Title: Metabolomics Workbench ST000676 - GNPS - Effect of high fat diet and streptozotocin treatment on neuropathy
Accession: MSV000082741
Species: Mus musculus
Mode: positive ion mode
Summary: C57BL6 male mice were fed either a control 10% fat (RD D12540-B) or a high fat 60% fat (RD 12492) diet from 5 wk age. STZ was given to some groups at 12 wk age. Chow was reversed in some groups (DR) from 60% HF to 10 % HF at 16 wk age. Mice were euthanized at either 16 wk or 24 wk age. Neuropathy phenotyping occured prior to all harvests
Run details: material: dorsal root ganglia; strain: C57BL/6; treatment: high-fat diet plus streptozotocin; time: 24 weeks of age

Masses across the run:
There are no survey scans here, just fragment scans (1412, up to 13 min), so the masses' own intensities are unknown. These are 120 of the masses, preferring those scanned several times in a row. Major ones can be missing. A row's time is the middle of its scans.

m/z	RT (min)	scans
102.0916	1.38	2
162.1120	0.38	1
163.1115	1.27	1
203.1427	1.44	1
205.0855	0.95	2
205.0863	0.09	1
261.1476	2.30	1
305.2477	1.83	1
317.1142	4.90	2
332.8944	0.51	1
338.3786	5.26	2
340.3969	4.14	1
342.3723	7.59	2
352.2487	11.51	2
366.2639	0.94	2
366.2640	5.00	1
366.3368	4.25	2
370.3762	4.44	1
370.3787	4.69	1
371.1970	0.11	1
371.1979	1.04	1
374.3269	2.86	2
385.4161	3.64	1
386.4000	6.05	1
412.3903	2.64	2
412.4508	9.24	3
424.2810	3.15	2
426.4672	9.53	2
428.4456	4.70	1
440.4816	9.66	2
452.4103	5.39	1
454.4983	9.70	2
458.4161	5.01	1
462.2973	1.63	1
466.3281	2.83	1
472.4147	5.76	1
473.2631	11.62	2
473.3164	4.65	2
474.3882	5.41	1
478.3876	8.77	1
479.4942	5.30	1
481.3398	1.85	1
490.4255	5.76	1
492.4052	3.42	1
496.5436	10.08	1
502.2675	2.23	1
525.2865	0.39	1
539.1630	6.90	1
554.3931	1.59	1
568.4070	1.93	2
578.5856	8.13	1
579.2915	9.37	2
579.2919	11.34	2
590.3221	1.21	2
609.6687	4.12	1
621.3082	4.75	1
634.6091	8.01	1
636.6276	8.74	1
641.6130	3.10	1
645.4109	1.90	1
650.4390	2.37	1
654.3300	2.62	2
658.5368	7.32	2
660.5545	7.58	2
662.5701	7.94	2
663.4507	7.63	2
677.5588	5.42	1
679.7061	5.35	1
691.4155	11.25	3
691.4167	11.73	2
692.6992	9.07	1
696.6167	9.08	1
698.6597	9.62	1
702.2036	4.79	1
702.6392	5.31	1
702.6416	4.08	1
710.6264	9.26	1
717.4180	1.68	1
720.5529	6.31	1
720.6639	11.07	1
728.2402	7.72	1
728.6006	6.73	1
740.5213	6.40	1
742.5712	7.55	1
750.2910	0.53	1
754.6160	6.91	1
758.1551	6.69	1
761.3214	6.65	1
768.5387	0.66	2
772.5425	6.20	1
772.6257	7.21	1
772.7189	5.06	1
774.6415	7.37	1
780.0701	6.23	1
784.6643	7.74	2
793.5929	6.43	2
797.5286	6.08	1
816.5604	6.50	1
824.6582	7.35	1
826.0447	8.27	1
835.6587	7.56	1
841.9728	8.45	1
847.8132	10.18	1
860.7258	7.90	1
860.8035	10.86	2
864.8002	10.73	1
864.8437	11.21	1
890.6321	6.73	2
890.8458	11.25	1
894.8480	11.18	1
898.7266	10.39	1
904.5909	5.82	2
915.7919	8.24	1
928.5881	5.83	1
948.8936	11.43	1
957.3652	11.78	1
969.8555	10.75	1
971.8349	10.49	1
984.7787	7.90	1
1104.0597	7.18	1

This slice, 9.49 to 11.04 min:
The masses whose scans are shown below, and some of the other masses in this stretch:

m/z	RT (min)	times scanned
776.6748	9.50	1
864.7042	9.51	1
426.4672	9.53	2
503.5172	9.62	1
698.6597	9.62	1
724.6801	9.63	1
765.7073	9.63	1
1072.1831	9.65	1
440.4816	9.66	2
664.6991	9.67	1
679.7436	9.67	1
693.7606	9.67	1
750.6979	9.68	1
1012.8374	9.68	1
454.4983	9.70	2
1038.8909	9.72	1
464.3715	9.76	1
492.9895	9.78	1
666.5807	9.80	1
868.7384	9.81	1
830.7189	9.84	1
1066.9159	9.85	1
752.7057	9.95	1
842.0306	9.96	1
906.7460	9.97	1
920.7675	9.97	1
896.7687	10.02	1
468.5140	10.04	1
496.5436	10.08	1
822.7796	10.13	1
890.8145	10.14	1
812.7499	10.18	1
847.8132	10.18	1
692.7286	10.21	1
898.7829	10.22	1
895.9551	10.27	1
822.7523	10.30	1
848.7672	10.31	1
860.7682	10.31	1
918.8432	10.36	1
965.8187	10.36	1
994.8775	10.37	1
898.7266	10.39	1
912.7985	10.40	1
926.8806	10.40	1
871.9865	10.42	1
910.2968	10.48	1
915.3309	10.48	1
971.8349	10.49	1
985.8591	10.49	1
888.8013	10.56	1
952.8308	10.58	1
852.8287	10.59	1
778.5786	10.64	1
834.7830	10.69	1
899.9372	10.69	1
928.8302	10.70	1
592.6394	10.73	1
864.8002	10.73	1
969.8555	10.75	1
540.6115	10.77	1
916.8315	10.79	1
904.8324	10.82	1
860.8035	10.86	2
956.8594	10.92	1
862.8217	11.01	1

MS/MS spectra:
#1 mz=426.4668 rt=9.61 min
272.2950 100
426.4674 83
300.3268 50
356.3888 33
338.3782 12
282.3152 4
Likely formula C28H59NO ([M+H]+, ion C28H60NO+). Confidence 0.72.
Peaks:
m/z 272.2950 C17H38NO+
m/z 300.3268 C19H42NO+
m/z 338.3782 C23H48N+
m/z 356.3888 C23H50NO+
m/z 426.4674 C28H60NO+ (precursor)

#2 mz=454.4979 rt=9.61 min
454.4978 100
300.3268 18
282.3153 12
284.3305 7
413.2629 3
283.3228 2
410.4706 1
Likely formula C30H64NO ([M]+, ion C30H64NO+). Confidence 0.78.
Peaks:
m/z 282.3153 C19H40N+
m/z 284.3305 C19H42N+
m/z 300.3268 C19H42NO+
m/z 410.4706 C28H60N+
m/z 454.4978 C30H64NO+ (precursor)

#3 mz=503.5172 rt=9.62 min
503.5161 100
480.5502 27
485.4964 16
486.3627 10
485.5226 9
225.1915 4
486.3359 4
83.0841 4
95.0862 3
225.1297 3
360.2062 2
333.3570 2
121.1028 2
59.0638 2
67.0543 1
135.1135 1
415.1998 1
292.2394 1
Ion formula probably C35H67O+. This scan alone may not settle the call.

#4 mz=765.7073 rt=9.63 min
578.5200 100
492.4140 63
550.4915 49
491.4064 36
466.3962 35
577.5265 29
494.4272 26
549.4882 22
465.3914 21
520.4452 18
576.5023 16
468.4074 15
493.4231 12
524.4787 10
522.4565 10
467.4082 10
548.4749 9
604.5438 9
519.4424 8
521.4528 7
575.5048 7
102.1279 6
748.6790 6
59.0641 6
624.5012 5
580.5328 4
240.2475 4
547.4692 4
Composition C47H93N2O5+; not identified further. Another ion of the same compound would help confirm this.

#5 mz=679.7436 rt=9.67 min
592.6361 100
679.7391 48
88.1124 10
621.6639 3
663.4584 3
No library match. Candidate ion formulas, none certain: C45H95N2O+, score 0.47. Low-mass fragments fit 88.1124 C5H14N+.

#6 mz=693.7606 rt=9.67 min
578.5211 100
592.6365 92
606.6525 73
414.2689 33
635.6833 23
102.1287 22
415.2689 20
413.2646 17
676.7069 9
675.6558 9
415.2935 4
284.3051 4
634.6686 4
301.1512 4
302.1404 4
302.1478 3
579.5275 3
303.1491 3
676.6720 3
Likely inorganic or metal-containing ion. This scan alone may not settle the call. Confidence 0.65.

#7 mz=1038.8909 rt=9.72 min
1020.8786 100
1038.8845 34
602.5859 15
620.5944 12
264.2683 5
Likely formula C62H119NO10 ([M+H]+, ion C62H120NO10+). Confidence 0.98. Likely class: Sphingolipids.
Peaks:
m/z 264.2683 C18H34N+
m/z 602.5859 C40H76NO2+
m/z 620.5944 C40H78NO3+
m/z 1020.8786 C62H118NO9+
m/z 1038.8845 C62H120NO10+ (precursor)

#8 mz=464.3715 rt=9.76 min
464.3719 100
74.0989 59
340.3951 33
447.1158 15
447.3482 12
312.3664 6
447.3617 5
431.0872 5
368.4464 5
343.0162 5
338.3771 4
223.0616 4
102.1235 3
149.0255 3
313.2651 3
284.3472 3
Ion formula probably C28H50NO4+. This scan alone may not settle the call.

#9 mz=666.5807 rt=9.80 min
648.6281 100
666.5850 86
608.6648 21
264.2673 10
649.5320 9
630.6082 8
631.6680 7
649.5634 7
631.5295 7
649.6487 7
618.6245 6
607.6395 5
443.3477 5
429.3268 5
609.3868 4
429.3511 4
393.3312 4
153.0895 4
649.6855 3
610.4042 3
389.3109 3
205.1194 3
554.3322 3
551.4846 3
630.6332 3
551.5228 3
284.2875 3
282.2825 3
Likely inorganic or metal-containing ion. Confidence 0.80.

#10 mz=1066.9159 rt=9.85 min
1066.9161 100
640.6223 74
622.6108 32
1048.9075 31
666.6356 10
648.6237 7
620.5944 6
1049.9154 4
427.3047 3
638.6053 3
Tentatively CCCCCCCCCCCC=CC(O)C(COC1OC(CO)C(O)C(O)C1OC(=O)CCCCCCCCCCCCCCC)NC(=O)C(O)CCCCCCCCCCCCCCCCCCCCCCCC or a related isomer (C64H123NO10, [M+H]+). Confidence 0.52. Likely class: Sphingolipids.
Peaks:
m/z 427.3047 C24H43O6+
m/z 620.5944 C40H78NO3+
m/z 622.6108 C40H80NO3+
m/z 638.6053 C40H80NO4+
m/z 640.6223 C40H82NO4+
m/z 666.6356 C42H84NO4+
m/z 1048.9075 C64H122NO9+
m/z 1066.9161 C64H124NO10+ (precursor)

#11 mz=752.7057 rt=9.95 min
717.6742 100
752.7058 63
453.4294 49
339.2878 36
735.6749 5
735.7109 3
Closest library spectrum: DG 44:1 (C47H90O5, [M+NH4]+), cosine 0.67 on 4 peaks; too weak to name it. Formula: undetermined. Neutral losses: H2O + NH3 to 717.6742.

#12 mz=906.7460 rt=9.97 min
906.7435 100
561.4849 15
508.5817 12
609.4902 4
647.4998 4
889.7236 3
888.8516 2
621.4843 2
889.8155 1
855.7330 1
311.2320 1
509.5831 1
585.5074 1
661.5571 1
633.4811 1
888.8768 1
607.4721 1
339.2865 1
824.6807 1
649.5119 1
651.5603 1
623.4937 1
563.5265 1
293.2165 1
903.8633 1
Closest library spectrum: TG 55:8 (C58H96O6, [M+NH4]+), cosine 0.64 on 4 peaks; too weak to name it. Formula: undetermined. Neutral losses: NH3 to 889.7236.

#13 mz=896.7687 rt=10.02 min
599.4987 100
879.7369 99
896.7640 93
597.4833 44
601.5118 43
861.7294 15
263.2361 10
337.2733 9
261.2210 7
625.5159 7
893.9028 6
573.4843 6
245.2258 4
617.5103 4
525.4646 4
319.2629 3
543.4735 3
Composition C57H102NO6+; not identified further.

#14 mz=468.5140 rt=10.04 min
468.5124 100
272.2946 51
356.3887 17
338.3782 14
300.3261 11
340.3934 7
Ion formula probably C31H66NO+. Confidence 0.89.
Peaks:
m/z 272.2946 C17H38NO+
m/z 300.3261 C19H42NO+
m/z 338.3782 C23H48N+
m/z 340.3934 C23H50N+
m/z 356.3887 C23H50NO+
m/z 468.5124 C31H66NO+ (precursor)

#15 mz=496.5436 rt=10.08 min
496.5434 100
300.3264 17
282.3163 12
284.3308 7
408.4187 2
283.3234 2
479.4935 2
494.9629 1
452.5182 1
Likely formula C33H70NO ([M]+, ion C33H70NO+). Confidence 0.86.
Peaks:
m/z 282.3163 C19H40N+
m/z 284.3308 C19H42N+
m/z 300.3264 C19H42NO+
m/z 452.5182 C31H66N+
m/z 496.5434 C33H70NO+ (precursor)
Ranked candidates for C33H70NO [M]+:
CCCCCCCCCCCCCCCC[N+](C)(CCO)CCCCCCCCCCCCCC (in silico): 0.15
3-hydroxybutyl-methyl-di(tetradecyl)azanium, CCCCCCCCCCCCCC[N+](C)(CCCCCCCCCCCCCC)CCC(C)O: 0.05
CCCCCCCCCCCCCCCC[N+](C)(CCCCCCCCCCCCCC)C(C)O (in silico): 0.04
not listed: 0.76

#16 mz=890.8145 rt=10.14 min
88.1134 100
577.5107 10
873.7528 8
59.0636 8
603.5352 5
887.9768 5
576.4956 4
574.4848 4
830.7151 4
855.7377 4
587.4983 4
Ion formula probably C56H108NO6+.

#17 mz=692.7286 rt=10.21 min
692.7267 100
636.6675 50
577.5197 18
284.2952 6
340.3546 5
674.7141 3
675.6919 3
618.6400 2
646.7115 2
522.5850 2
Likely inorganic or metal-containing ion. Confidence 0.80.

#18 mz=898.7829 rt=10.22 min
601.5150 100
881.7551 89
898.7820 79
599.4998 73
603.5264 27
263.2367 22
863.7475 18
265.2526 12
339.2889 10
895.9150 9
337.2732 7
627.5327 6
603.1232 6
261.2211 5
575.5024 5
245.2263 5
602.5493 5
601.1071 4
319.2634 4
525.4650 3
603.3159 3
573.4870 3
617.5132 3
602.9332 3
Composition C57H104NO6+; not identified further. Confidence 1.00. Likely class: Glycerolipids.
Peaks:
m/z 245.2263 C18H29+
m/z 261.2211 C18H29O+
m/z 263.2367 C18H31O+
m/z 265.2526 C18H33O+
m/z 337.2732 C21H37O3+
m/z 339.2889 C21H39O3+
m/z 575.5024 C37H67O4+
m/z 599.4998 C39H67O4+
m/z 602.5493 C39H72NO3+
m/z 603.5264 C38H69NO4+•
m/z 627.5327 C41H71O4+
m/z 863.7475 C57H99O5+
m/z 881.7551 C57H101O6+
m/z 898.7820 C57H104NO6+ (precursor)

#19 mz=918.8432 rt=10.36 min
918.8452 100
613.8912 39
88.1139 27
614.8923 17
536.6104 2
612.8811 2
Ion formula probably C58H112NO6+.

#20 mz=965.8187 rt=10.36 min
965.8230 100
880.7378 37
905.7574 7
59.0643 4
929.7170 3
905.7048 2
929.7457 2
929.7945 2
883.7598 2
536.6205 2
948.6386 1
Ion formula probably C61H109N2O6+. Another ion of the same compound would help confirm this. Confidence 0.72.
Peaks:
m/z 880.7378 C56H98NO6+
m/z 905.7574 C59H101O6+
m/z 965.8230 C61H109N2O6+ (precursor)

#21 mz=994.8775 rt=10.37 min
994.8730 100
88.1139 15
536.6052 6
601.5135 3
Ion formula probably C64H116NO6+. This scan alone may not settle the call.

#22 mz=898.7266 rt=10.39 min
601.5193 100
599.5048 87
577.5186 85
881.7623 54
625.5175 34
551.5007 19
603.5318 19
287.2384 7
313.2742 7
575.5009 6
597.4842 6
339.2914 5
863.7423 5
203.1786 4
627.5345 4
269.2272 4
Ion formula probably C54H101KNO6+. Another ion of the same compound would help confirm this. Confidence 0.63.
Peaks:
m/z 203.1786 C15H23+
m/z 287.2384 C20H31O+
m/z 313.2742 C19H37O3+
m/z 339.2914 C21H39O3+
m/z 551.5007 C35H67O4+
m/z 575.5009 C37H67O4+
m/z 577.5186 C37H69O4+
m/z 597.4842 C34H70KO5+
m/z 599.5048 C39H67O4+
m/z 601.5193 C39H69O4+
m/z 603.5318 C39H71O4+
m/z 625.5175 C36H74KO5+

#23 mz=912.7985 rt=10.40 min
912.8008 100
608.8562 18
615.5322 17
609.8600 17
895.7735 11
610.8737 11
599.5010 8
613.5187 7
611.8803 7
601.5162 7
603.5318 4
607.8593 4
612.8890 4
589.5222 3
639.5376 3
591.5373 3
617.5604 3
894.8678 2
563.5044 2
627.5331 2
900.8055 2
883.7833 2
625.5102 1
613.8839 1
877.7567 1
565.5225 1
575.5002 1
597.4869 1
Lipid: TG 55:5 (C58H102O6, [M+NH4]+). Only the total of carbons and double bonds is known.
Peaks:
m/z 563.5044 C36H67O4+
m/z 575.5002 C37H67O4+
m/z 589.5222 C38H69O4+
m/z 591.5373 C38H71O4+
m/z 597.4869 C39H65O4+
m/z 599.5010 C39H67O4+
m/z 601.5162 C39H69O4+
m/z 603.5318 C39H71O4+
m/z 613.5187 C40H69O4+
m/z 615.5322 C40H71O4+
m/z 627.5331 C41H71O4+
m/z 639.5376 C42H71O4+
m/z 895.7735 C58H103O6+
m/z 912.8008 C58H106NO6+ (precursor)

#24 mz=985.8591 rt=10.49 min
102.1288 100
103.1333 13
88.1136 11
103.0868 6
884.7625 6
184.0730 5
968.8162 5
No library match. Formula: undetermined. Low-mass fragments fit 103.0868 C4H11N2O+, 102.1288 C6H16N+.

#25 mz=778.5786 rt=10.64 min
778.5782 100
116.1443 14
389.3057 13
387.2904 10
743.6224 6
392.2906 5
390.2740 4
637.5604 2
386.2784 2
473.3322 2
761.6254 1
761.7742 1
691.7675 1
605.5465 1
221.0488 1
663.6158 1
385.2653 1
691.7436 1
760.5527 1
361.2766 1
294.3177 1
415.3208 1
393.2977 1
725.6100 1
Ion formula probably C45H81NO7P+. Confidence 0.61.
Peaks:
m/z 116.1443 C7H18N+
m/z 294.3177 C20H40N+
m/z 387.2904 C25H39O3+
m/z 389.3057 C25H41O3+
m/z 392.2906 C20H43NO4P+
m/z 778.5782 C45H81NO7P+ (precursor)

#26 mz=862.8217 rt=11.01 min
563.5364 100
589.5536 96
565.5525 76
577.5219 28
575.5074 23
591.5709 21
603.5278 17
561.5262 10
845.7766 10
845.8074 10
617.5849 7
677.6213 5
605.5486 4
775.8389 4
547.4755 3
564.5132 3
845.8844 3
Level 3: C55H104O5 | [M+NH4]+ | TG O-52:2 or isomer. Class: ether triacylglycerol.
Peaks:
m/z 561.5262 C37H69O3+
m/z 563.5364 C37H71O3+
m/z 589.5536 C39H73O3+

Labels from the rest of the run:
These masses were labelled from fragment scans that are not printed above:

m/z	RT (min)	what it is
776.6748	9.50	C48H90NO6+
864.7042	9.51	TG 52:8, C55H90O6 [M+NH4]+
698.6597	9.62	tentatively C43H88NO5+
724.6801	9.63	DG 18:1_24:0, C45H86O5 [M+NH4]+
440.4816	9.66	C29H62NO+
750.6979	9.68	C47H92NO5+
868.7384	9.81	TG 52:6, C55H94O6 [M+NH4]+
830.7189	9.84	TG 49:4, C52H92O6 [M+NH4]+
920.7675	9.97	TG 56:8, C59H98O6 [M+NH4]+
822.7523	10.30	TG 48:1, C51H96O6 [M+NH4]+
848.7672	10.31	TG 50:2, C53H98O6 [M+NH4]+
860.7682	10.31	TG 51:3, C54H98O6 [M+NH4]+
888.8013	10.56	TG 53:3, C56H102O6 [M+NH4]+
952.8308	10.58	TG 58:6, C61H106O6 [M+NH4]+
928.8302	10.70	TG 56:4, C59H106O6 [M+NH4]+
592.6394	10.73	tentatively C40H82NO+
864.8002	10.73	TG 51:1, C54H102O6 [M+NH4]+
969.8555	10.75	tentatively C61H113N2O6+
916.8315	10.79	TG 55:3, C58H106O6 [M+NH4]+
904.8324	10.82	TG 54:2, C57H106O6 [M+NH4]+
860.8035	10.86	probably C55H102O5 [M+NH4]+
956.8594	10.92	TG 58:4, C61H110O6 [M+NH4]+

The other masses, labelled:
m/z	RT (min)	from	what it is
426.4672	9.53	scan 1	probably C28H59NO [M+H]+
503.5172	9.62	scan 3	tentatively C35H67O+
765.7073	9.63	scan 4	probably C47H93N2O5+
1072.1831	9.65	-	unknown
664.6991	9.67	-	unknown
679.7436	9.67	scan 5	unknown
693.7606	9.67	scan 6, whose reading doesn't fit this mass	unknown
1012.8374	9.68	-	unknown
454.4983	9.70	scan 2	probably C30H64NO [M]+
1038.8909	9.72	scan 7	probably C62H119NO10 [M+H]+
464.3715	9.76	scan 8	tentatively C28H50NO4+
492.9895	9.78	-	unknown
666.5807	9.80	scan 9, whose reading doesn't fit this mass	unknown
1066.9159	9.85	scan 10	tentatively CCCCCCCCCCCC=CC(O)C(COC1OC(CO)C(O)C(O)C1OC(=O)CCCCCCCCCCCCCCC)NC(=O)C(O)CCCCCCCCCCCCCCCCCCCCCCCC or an isomer, C64H123NO10 [M+H]+
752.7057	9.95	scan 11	unknown
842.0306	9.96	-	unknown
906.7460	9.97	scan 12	unknown
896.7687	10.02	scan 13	probably C57H102NO6+
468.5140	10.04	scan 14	tentatively C31H66NO+
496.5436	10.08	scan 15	probably C33H70NO [M]+
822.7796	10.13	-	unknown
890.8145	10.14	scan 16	tentatively C56H108NO6+
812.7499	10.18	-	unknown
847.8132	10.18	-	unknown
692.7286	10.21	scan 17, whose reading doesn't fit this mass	unknown
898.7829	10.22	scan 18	C57H104NO6+
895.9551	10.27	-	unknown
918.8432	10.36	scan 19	tentatively C58H112NO6+
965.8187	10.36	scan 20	tentatively C61H109N2O6+
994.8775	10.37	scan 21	tentatively C64H116NO6+
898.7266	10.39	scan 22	tentatively C54H101KNO6+
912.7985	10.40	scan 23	TG 55:5, C58H102O6 [M+NH4]+
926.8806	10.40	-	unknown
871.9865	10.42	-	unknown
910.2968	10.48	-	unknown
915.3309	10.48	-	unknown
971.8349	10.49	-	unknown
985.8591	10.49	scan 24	unknown
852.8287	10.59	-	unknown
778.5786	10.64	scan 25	tentatively C45H81NO7P+
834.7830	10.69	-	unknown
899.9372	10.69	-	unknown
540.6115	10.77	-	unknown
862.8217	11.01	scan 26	tentatively TG O-52:2 or an isomer, C55H104O5 [M+NH4]+